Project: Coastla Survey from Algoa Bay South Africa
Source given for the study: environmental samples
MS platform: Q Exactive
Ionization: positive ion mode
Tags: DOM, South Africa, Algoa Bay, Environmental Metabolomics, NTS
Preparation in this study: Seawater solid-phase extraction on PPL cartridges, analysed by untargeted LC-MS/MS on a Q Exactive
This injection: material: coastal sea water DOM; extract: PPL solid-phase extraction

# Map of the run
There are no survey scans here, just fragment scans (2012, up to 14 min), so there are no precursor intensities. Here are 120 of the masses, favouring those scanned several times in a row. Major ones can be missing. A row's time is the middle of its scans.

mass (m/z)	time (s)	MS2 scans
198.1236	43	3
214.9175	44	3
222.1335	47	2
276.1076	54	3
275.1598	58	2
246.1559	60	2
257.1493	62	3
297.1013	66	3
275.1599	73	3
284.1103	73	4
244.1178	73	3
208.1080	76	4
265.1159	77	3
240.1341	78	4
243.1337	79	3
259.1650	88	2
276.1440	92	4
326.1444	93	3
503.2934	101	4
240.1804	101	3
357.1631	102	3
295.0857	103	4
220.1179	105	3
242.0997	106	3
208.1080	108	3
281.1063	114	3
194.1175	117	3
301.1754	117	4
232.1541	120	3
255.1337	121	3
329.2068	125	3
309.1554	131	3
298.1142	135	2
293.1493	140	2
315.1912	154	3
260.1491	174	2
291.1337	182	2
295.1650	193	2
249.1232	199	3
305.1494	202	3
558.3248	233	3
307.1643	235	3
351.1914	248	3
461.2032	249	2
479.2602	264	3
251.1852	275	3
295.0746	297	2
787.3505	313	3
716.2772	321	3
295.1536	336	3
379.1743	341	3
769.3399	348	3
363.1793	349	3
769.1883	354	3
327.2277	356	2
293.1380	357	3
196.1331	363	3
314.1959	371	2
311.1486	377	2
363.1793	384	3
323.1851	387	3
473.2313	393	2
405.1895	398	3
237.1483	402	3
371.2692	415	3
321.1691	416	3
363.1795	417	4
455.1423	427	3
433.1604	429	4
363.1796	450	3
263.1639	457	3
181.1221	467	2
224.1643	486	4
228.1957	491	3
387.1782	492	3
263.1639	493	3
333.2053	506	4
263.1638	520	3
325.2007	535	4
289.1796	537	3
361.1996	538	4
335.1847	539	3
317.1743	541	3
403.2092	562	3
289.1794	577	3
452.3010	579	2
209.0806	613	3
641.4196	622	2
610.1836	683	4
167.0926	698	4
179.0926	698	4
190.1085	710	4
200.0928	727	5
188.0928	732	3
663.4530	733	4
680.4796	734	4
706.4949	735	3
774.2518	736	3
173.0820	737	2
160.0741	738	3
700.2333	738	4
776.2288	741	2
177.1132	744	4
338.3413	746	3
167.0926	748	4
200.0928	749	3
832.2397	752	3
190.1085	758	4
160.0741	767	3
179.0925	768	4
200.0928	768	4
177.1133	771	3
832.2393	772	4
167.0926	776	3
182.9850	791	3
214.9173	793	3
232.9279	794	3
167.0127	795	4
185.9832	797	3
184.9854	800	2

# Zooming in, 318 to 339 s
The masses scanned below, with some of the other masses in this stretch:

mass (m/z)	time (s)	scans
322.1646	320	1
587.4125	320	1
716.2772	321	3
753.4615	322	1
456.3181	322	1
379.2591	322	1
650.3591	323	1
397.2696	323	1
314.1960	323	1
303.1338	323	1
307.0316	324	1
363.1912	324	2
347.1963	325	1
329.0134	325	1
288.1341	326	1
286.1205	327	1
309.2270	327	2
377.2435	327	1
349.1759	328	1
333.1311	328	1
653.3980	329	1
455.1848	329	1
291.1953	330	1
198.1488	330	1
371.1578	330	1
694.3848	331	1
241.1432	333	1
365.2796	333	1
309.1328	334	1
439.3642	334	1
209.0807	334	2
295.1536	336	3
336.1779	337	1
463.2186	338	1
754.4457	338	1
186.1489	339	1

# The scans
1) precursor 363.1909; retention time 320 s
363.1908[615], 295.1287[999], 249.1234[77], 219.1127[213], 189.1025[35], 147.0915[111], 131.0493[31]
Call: Neutral losses: C5H8 to 295.1287. Ranked ion formulas (unconfirmed): C19H27N2O5+ 0.89. If right, neutral C19H26N2O5, [M+H]+. If C19H27N2O5+: fragments: 295.1287 C14H19N2O5+, 249.1234 C13H17N2O3+, 219.1127 C12H15N2O2+, 147.0915 C9H11N2+. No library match.

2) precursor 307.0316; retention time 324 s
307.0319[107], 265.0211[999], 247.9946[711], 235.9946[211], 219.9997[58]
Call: Best ion formula, uncertain: C12H11N4O2S2+.
Peak formulas, by exact mass: 307.0319 C12H11N4O2S2+ precursor | 265.0211 C10H9N4OS2+ (C2H2O lost) | 247.9946 C10H6N3OS2+ (C2H5NO lost) | 235.9946 C9H6N3OS2+ (C3H5NO lost) | 219.9997 C9H6N3S2+ (C3H5NO2 lost)

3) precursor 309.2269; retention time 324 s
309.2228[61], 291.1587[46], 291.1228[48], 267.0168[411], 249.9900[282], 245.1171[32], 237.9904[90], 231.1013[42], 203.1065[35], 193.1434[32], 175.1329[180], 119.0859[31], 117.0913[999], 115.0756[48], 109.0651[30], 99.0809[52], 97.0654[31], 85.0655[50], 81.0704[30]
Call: Tentatively PPG (5), CC(O)COC(C)COC(C)COC(C)COC(C)CO or a related isomer (C15H32O6, [M+H]+).
Peak formulas, by exact mass: 175.1329 C9H19O3+ | 117.0913 C6H13O2+ | 115.0756 C6H11O2+ | 99.0809 C6H11O+ | 85.0655 C5H9O+
Structure candidates for C15H32O6 [M+H]+, most likely first: PPG (5), CC(O)COC(C)COC(C)COC(C)COC(C)CO 0.24 | CC(O)COCC(C)OC(C)COCC(C)OC(C)CO 0.03 | something else 0.73

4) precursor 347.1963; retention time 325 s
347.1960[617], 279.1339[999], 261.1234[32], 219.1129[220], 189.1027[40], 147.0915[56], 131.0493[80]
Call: Best ion formula, uncertain: C19H27N2O4+.
Peak formulas, by exact mass: 347.1960 C19H27N2O4+ precursor | 279.1339 C14H19N2O4+ (C5H8 lost) | 219.1129 C12H15N2O2+ | 189.1027 C11H13N2O+ | 147.0915 C9H11N2+ | 131.0493 C9H7O+

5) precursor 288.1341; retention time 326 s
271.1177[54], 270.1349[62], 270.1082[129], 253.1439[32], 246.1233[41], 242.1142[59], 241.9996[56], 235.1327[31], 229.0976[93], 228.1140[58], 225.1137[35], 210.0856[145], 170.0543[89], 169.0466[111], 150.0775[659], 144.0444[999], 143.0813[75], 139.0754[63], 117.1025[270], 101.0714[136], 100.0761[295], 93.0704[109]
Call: Best ion formula, uncertain: C15H18N3O3+.
Peak formulas, by exact mass: 246.1233 C13H16N3O2+ (C2H2O lost) | 229.0976 C13H13N2O2+ (C2H5NO lost) | 228.1140 C13H14N3O+ (C2H4O2 lost) | 144.0444 C9H6NO+ | 143.0813 C6H11N2O2+ | 139.0754 C8H11O2+ | 117.1025 C5H13N2O+ | 101.0714 C4H9N2O+ | 100.0761 C5H10NO+ | 93.0704 C7H9+

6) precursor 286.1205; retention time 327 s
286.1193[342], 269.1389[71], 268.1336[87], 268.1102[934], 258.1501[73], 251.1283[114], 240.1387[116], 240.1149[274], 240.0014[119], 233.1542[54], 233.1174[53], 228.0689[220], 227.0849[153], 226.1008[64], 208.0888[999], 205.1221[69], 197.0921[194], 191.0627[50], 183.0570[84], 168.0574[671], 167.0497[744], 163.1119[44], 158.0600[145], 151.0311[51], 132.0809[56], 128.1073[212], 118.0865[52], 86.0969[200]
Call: Likely formula C14H20ClNO3 ([M+H]+, ion C14H21ClNO3+). Likely class: Carboxylic acids and derivatives.
Peak formulas, by exact mass: 286.1193 C14H21ClNO3+ precursor | 268.1102 C14H19ClNO2+ (H2O lost) | 240.1149 C13H19ClNO+ (CH2O2 lost) | 226.1008 C12H17ClNO+ (C2H4O2 lost) | 208.0888 C12H15ClN+ (C2H6O3 lost) | 205.1221 C13H17O2+ (CH4ClNO lost) | 191.0627 C12H12Cl+ | 183.0570 C10H12ClO+ | 168.0574 C9H11ClN+ | 167.0497 C9H10ClN+• | 163.1119 C11H15O+ | 151.0311 C9H8Cl+ | 132.0809 C9H10N+ | 128.1073 C7H14NO+ | 118.0865 C5H12NO2+ | 86.0969 C5H12N+

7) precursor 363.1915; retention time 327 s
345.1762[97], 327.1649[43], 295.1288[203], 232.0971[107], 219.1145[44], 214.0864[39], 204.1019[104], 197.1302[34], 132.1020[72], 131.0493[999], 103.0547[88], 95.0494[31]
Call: Best ion formula, uncertain: C19H27N2O5+.
Peak formulas, by exact mass: 295.1288 C14H19N2O5+ (C5H8 lost) | 232.0971 C13H14NO3+ | 204.1019 C12H14NO2+ | 132.1020 C6H14NO2+ | 131.0493 C9H7O+ | 103.0547 C8H7+

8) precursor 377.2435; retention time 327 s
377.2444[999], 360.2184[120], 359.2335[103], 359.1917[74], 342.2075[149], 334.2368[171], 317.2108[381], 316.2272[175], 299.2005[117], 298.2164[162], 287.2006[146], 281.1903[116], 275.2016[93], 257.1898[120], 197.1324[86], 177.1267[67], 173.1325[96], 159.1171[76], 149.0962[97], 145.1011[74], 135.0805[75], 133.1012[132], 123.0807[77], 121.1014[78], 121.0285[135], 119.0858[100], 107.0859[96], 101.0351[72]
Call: Neutral losses: NH3 to 360.2184, H2O to 359.2335, H2O + NH3 to 342.2075. Fragments with one fitting formula: 173.1325 C13H17+, 159.1171 C12H15+, 149.0962 C10H13O+, 145.1011 C11H13+, 135.0805 C9H11O+, 133.1012 C10H13+, 123.0807 C8H11O+, 121.1014 C9H13+, 119.0858 C9H11+, 107.0859 C8H11+, 101.0351 C3H5N2O2+. No formula scored well. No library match.

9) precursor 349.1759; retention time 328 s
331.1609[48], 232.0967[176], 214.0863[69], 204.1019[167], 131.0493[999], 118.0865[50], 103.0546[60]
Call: Likely formula C18H24N2O5 ([M+H]+, ion C18H25N2O5+). Likely class: Carboxylic acids and derivatives.
Peak formulas, by exact mass: 232.0967 C13H14NO3+ | 214.0863 C13H12NO2+ | 204.1019 C12H14NO2+ | 131.0493 C9H7O+ | 118.0865 C5H12NO2+ | 103.0546 C8H7+
Structure candidates for C18H24N2O5 [M+H]+, most likely first: CC(C)C(NC(=O)C(NC(=O)C=Cc1ccccc1)C(C)O)C(=O)O (in silico) 0.10 | something else 0.90

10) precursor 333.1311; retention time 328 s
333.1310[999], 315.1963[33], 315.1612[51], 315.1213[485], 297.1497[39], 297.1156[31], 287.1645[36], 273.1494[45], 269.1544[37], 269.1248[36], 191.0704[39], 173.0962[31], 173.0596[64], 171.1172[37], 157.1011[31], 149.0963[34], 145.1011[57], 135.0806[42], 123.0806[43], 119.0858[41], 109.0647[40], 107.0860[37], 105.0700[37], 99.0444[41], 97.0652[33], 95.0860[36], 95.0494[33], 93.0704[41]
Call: Best ion formula, uncertain: C16H22NaO6+.
Peak formulas, by exact mass: 333.1310 C16H22NaO6+ precursor | 315.1213 C16H20NaO5+ (H2O lost) | 191.0704 C11H11O3+ | 173.0962 C12H13O+ | 173.0596 C11H9O2+ | 171.1172 C13H15+ | 157.1011 C12H13+ | 149.0963 C10H13O+ | 145.1011 C11H13+ | 135.0806 C9H11O+ | 123.0806 C8H11O+ | 119.0858 C9H11+ | 109.0647 C7H9O+ | 107.0860 C8H11+ | 105.0700 C8H9+ | 99.0444 C5H7O2+ | 97.0652 C6H9O+ | 95.0860 C7H11+ | 95.0494 C6H7O+ | 93.0704 C7H9+

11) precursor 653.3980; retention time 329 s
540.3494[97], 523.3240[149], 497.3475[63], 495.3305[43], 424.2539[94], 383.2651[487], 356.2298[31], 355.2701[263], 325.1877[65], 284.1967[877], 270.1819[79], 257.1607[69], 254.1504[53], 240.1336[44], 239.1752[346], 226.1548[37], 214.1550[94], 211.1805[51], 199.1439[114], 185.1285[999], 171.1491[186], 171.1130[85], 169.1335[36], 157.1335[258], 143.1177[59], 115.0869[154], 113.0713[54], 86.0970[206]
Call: Fragments with one fitting formula: 171.1130 C8H15N2O2+, 157.1335 C8H17N2O+, 115.0869 C5H11N2O+, 113.0713 C5H9N2O+, 86.0970 C5H12N+. Commonly read as 86.0970 (leucine or isoleucine immonium), though other structures fit. No formula scored well. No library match.

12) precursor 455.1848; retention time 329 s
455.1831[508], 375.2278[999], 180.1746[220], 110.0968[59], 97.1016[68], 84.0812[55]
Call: Fragments with one fitting formula: 110.0968 C7H12N+, 97.1016 C7H13+, 84.0812 C5H10N+. Ranked ion formulas (unconfirmed): C21H31N2O7S+ 0.20. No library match.

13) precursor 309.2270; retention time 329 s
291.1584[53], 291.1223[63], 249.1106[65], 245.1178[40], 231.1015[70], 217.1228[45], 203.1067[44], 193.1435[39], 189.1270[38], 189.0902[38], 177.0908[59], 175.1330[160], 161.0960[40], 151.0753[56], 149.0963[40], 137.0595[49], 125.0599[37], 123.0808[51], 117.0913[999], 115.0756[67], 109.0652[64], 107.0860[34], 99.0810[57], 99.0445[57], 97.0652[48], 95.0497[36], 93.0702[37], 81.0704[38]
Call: Likely formula C15H32O6 ([M+H]+, ion C15H33O6+). Likely class: Organooxygen compounds.
Peak formulas, by exact mass: 175.1330 C9H19O3+ | 151.0753 C9H11O2+ | 149.0963 C10H13O+ | 137.0595 C8H9O2+ | 123.0808 C8H11O+ | 117.0913 C6H13O2+ | 115.0756 C6H11O2+ | 109.0652 C7H9O+ | 99.0810 C6H11O+ | 99.0445 C5H7O2+ | 97.0652 C6H9O+
Structure candidates for C15H32O6 [M+H]+, most likely first: OCCCOCCCOCCCOCCCOCCCO 0.09 | PPG (5), CC(O)COC(C)COC(C)COC(C)COC(C)CO 0.05 | something else 0.86

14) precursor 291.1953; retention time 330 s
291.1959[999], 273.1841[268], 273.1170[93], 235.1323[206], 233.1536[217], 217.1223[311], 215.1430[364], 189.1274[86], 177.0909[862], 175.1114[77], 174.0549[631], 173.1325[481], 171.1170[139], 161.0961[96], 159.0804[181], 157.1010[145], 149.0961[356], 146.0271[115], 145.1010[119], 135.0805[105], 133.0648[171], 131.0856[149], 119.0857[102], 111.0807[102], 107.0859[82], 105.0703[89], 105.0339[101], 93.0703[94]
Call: Ion formula C18H27O3+; adduct and structure open. A better scan would help confirm this.
Peak formulas, by exact mass: 291.1959 C18H27O3+ precursor | 233.1536 C15H21O2+ (C3H6O lost) | 217.1223 C14H17O2+ (C4H10O lost) | 215.1430 C15H19O+ (C3H8O2 lost) | 189.1274 C13H17O+ | 177.0909 C11H13O2+ | 175.1114 C12H15O+ | 173.1325 C13H17+ | 171.1170 C13H15+ | 161.0961 C11H13O+ | 159.0804 C11H11O+ | 157.1010 C12H13+ | 149.0961 C10H13O+ | 145.1010 C11H13+ | 135.0805 C9H11O+ | 133.0648 C9H9O+ | 131.0856 C10H11+ | 119.0857 C9H11+ | 111.0807 C7H11O+ | 107.0859 C8H11+ | 105.0703 C8H9+ | 105.0339 C7H5O+ | 93.0703 C7H9+

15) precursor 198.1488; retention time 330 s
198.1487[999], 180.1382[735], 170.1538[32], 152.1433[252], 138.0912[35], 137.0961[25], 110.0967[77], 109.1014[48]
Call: Ion formula C11H20NO2+; adduct and structure open.
Peak formulas, by exact mass: 198.1487 C11H20NO2+ precursor | 180.1382 C11H18NO+ (H2O lost) | 170.1538 C10H20NO+ (CO lost) | 152.1433 C10H18N+ (CH2O2 lost) | 138.0912 C8H12NO+ (C3H8O lost) | 110.0967 C7H12N+ (C4H8O2 lost) | 109.1014 C8H13+ (C3H7NO2 lost)

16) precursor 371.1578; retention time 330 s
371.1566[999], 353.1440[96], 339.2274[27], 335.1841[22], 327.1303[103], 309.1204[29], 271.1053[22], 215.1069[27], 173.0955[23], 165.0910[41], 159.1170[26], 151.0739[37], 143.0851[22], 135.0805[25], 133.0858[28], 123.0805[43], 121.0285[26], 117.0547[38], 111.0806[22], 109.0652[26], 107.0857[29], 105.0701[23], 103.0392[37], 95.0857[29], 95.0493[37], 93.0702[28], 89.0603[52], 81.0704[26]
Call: Comes out with scan 9, and together they fit one molecule, C18H24N2O5, as [M+H]+ there and [M+Na]+ here. So this ion is probably C18H24N2NaO5+.
Peak formulas, by exact mass: 371.1566 C18H24N2NaO5+ precursor | 271.1053 C13H16N2NaO3+ | 215.1069 C14H15O2+ | 165.0910 C10H13O2+ | 159.1170 C12H15+ | 151.0739 C7H12NaO2+ | 143.0851 C11H11+ | 135.0805 C9H11O+ | 123.0805 C8H11O+ | 121.0285 C7H5O2+ | 117.0547 C5H9O3+ | 111.0806 C7H11O+ | 109.0652 C7H9O+ | 107.0857 C8H11+ | 105.0701 C8H9+ | 103.0392 C4H7O3+ | 95.0857 C7H11+ | 95.0493 C6H7O+ | 93.0702 C7H9+ | 81.0704 C6H9+

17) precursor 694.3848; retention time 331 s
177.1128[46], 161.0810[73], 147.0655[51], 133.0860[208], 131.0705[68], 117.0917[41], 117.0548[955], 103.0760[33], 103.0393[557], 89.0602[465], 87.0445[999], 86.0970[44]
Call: [M+NH4]+ of C29H56O17; best candidate, uncertain: COC(=O)COCCOCCOCCOCCOCCOCCOCCOCCOCCOCCOCCOCCOCC(=O)O. Likely class: Carboxylic acids and derivatives.
Peak formulas, by exact mass: 177.1128 C8H17O4+ | 161.0810 C7H13O4+ | 147.0655 C6H11O4+ | 133.0860 C6H13O3+ | 131.0705 C6H11O3+ | 117.0917 C6H13O2+ | 117.0548 C5H9O3+ | 103.0393 C4H7O3+ | 89.0602 C4H9O2+ | 87.0445 C4H7O2+
Structure candidates for C29H56O17 [M+NH4]+, most likely first: COC(=O)COCCOCCOCCOCCOCCOCCOCCOCCOCCOCCOCCOCCOCC(=O)O 0.61 | something else 0.39

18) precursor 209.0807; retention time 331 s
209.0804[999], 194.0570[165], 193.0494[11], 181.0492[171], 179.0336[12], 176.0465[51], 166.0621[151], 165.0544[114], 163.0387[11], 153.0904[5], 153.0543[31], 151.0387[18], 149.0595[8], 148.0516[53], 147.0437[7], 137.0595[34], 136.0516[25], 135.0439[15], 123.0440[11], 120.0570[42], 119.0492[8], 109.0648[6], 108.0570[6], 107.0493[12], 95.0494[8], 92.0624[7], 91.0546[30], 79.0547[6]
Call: Ion formula C11H13O4+; adduct and structure open.
Peak formulas, by exact mass: 209.0804 C11H13O4+ precursor | 194.0570 C10H10O4+• | 193.0494 C10H9O4+ (CH4 lost) | 181.0492 C9H9O4+ (C2H4 lost) | 179.0336 C9H7O4+ (C2H6 lost) | 176.0465 C10H8O3+• | 166.0621 C9H10O3+• | 165.0544 C9H9O3+ (C2H4O lost) | 163.0387 C9H7O3+ (C2H6O lost) | 153.0543 C8H9O3+ (C3H4O lost) | 151.0387 C8H7O3+ (C3H6O lost) | 149.0595 C9H9O2+ (C2H4O2 lost) | 148.0516 C9H8O2+• | 147.0437 C9H7O2+ (C2H6O2 lost) | 137.0595 C8H9O2+ (C3H4O2 lost) | 136.0516 C8H8O2+• | 135.0439 C8H7O2+ (C3H6O2 lost) | 123.0440 C7H7O2+ (C4H6O2 lost) | 120.0570 C8H8O+• | 119.0492 C8H7O+ (C3H6O3 lost) | 107.0493 C7H7O+ | 95.0494 C6H7O+ | 91.0546 C7H7+

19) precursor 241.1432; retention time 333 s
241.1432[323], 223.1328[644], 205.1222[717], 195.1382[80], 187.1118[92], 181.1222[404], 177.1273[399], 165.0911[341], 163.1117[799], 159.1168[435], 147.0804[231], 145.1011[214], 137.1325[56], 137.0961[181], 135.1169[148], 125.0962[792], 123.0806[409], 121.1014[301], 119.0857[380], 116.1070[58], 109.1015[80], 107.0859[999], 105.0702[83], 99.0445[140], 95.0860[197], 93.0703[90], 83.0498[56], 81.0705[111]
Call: Likely formula C13H20O4 ([M+H]+, ion C13H21O4+).
Peak formulas, by exact mass: 241.1432 C13H21O4+ precursor | 223.1328 C13H19O3+ (H2O lost) | 205.1222 C13H17O2+ (2 H2O lost) | 195.1382 C12H19O2+ (CH2O2 lost) | 187.1118 C13H15O+ (3 H2O lost) | 181.1222 C11H17O2+ (C2H4O2 lost) | 177.1273 C12H17O+ (CH2O2 + H2O lost) | 165.0911 C10H13O2+ (C3H8O2 lost) | 163.1117 C11H15O+ (C2H6O3 lost) | 159.1168 C12H15+ | 147.0804 C10H11O+ | 145.1011 C11H13+ | 137.1325 C10H17+ | 137.0961 C9H13O+ | 135.1169 C10H15+ | 125.0962 C8H13O+ | 123.0806 C8H11O+ | 121.1014 C9H13+ | 119.0857 C9H11+ | 109.1015 C8H13+ | 107.0859 C8H11+ | 105.0702 C8H9+ | 99.0445 C5H7O2+ | 95.0860 C7H11+ | 93.0703 C7H9+ | 83.0498 C5H7O+ | 81.0705 C6H9+

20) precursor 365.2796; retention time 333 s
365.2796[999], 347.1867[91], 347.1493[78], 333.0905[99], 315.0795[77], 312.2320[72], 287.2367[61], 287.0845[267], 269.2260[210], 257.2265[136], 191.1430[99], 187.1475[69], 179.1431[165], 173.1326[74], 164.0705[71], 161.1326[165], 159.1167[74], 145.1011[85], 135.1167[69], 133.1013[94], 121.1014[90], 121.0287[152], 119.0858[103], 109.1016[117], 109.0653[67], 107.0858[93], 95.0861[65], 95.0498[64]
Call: Fragments with one fitting formula: 173.1326 C13H17+, 161.1326 C12H17+, 159.1167 C12H15+, 145.1011 C11H13+, 135.1167 C10H15+, 133.1013 C10H13+, 121.1014 C9H13+, 119.0858 C9H11+, 109.1016 C8H13+, 109.0653 C7H9O+, 107.0858 C8H11+, 95.0861 C7H11+, 95.0498 C6H7O+. No formula scored well. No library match.

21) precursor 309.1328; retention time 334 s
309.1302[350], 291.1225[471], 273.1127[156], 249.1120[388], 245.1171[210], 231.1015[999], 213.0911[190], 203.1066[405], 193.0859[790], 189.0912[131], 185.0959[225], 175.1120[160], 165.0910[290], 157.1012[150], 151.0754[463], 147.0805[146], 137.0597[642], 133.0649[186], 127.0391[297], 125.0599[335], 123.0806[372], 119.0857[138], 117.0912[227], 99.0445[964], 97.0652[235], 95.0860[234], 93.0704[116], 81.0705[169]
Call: Ion formula C16H21O6+; adduct and structure open.
Peak formulas, by exact mass: 291.1225 C16H19O5+ (H2O lost) | 273.1127 C16H17O4+ (2 H2O lost) | 249.1120 C14H17O4+ (C2H4O2 lost) | 245.1171 C15H17O3+ (CH2O2 + H2O lost) | 231.1015 C14H15O3+ (C2H6O3 lost) | 213.0911 C14H13O2+ | 203.1066 C13H15O2+ | 193.0859 C11H13O3+ | 189.0912 C12H13O2+ | 185.0959 C13H13O+ | 175.1120 C12H15O+ | 165.0910 C10H13O2+ | 157.1012 C12H13+ | 151.0754 C9H11O2+ | 147.0805 C10H11O+ | 137.0597 C8H9O2+ | 133.0649 C9H9O+ | 127.0391 C6H7O3+ | 125.0599 C7H9O2+ | 123.0806 C8H11O+ | 119.0857 C9H11+ | 117.0912 C6H13O2+ | 99.0445 C5H7O2+ | 97.0652 C6H9O+ | 95.0860 C7H11+ | 93.0704 C7H9+ | 81.0705 C6H9+

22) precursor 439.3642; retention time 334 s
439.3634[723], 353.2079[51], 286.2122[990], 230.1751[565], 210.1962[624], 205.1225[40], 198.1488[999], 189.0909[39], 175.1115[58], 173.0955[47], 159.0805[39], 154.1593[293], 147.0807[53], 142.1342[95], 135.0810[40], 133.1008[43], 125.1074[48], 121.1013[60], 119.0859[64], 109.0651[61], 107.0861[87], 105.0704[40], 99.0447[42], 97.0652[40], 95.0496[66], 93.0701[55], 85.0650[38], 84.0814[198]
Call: Fragments with one fitting formula: 154.1593 C10H20N+, 142.1342 C7H16N3+, 121.1013 C9H13+, 119.0859 C9H11+, 109.0651 C7H9O+, 107.0861 C8H11+, 95.0496 C6H7O+, 93.0701 C7H9+, 84.0814 C5H10N+. Commonly read as 84.0814 (lysine or pipecolate immonium), though other structures fit. Ranked ion formulas (unconfirmed): C24H47N4O3+ 0.45. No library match.

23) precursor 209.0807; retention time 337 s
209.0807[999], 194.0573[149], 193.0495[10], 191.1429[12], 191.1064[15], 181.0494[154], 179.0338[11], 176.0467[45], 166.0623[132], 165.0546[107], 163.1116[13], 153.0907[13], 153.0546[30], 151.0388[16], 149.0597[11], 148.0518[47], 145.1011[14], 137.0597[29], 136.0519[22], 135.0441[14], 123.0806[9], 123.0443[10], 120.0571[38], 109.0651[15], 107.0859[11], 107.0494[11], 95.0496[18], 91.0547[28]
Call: Ion formula C11H13O4+; adduct and structure open.
Peak formulas, by exact mass: 209.0807 C11H13O4+ precursor | 194.0573 C10H10O4+• | 193.0495 C10H9O4+ (CH4 lost) | 181.0494 C9H9O4+ (C2H4 lost) | 179.0338 C9H7O4+ (C2H6 lost) | 176.0467 C10H8O3+• | 166.0623 C9H10O3+• | 165.0546 C9H9O3+ (C2H4O lost) | 153.0907 C9H13O2+ (C2O2 lost) | 153.0546 C8H9O3+ (C3H4O lost) | 151.0388 C8H7O3+ (C3H6O lost) | 149.0597 C9H9O2+ (C2H4O2 lost) | 148.0518 C9H8O2+• | 137.0597 C8H9O2+ (C3H4O2 lost) | 136.0519 C8H8O2+• | 135.0441 C8H7O2+ (C3H6O2 lost) | 123.0806 C8H11O+ (C3H2O3 lost) | 123.0443 C7H7O2+ (C4H6O2 lost) | 120.0571 C8H8O+• | 109.0651 C7H9O+ | 107.0859 C8H11+ | 107.0494 C7H7O+ | 95.0496 C6H7O+ | 91.0547 C7H7+

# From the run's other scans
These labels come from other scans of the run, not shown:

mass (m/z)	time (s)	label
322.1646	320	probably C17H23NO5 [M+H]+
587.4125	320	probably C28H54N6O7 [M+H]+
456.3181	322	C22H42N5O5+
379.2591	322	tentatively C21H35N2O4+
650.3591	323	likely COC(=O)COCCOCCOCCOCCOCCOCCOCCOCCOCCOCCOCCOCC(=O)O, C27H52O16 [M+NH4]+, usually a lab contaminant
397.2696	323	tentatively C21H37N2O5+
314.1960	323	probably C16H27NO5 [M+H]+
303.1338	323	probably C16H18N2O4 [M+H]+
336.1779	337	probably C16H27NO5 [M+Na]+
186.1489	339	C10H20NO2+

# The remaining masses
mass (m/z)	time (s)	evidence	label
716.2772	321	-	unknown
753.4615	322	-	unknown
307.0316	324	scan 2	tentatively C12H11N4O2S2+
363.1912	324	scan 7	tentatively C19H27N2O5+
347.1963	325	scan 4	tentatively C19H27N2O4+
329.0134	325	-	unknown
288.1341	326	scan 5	tentatively C15H18N3O3+
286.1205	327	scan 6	probably C14H20ClNO3 [M+H]+
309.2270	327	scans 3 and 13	tentatively PPG (5) or an isomer, C15H32O6 [M+H]+, usually a lab contaminant
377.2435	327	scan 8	unknown
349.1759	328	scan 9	probably C18H24N2O5 [M+H]+
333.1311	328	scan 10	tentatively C16H22NaO6+
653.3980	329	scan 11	unknown
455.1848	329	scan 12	unknown
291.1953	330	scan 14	probably C18H27O3+
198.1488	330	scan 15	C11H20NO2+
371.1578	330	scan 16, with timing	probably [M+Na]+ of the molecule that gives 349.1759 (C18H24N2O5)
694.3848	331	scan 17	tentatively COC(=O)COCCOCCOCCOCCOCCOCCOCCOCCOCCOCCOCCOCCOCC(=O)O, C29H56O17 [M+NH4]+, usually a lab contaminant
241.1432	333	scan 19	probably C13H20O4 [M+H]+
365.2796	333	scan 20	unknown
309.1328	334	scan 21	C16H21O6+
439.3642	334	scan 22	unknown
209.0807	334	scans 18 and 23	C11H13O4+
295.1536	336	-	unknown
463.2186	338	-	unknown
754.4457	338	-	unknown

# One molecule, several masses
- At 328 s, 2 masses probably come from one molecule, C18H24N2O5: 349.1759 [M+H]+ and 371.1578 [M+Na]+.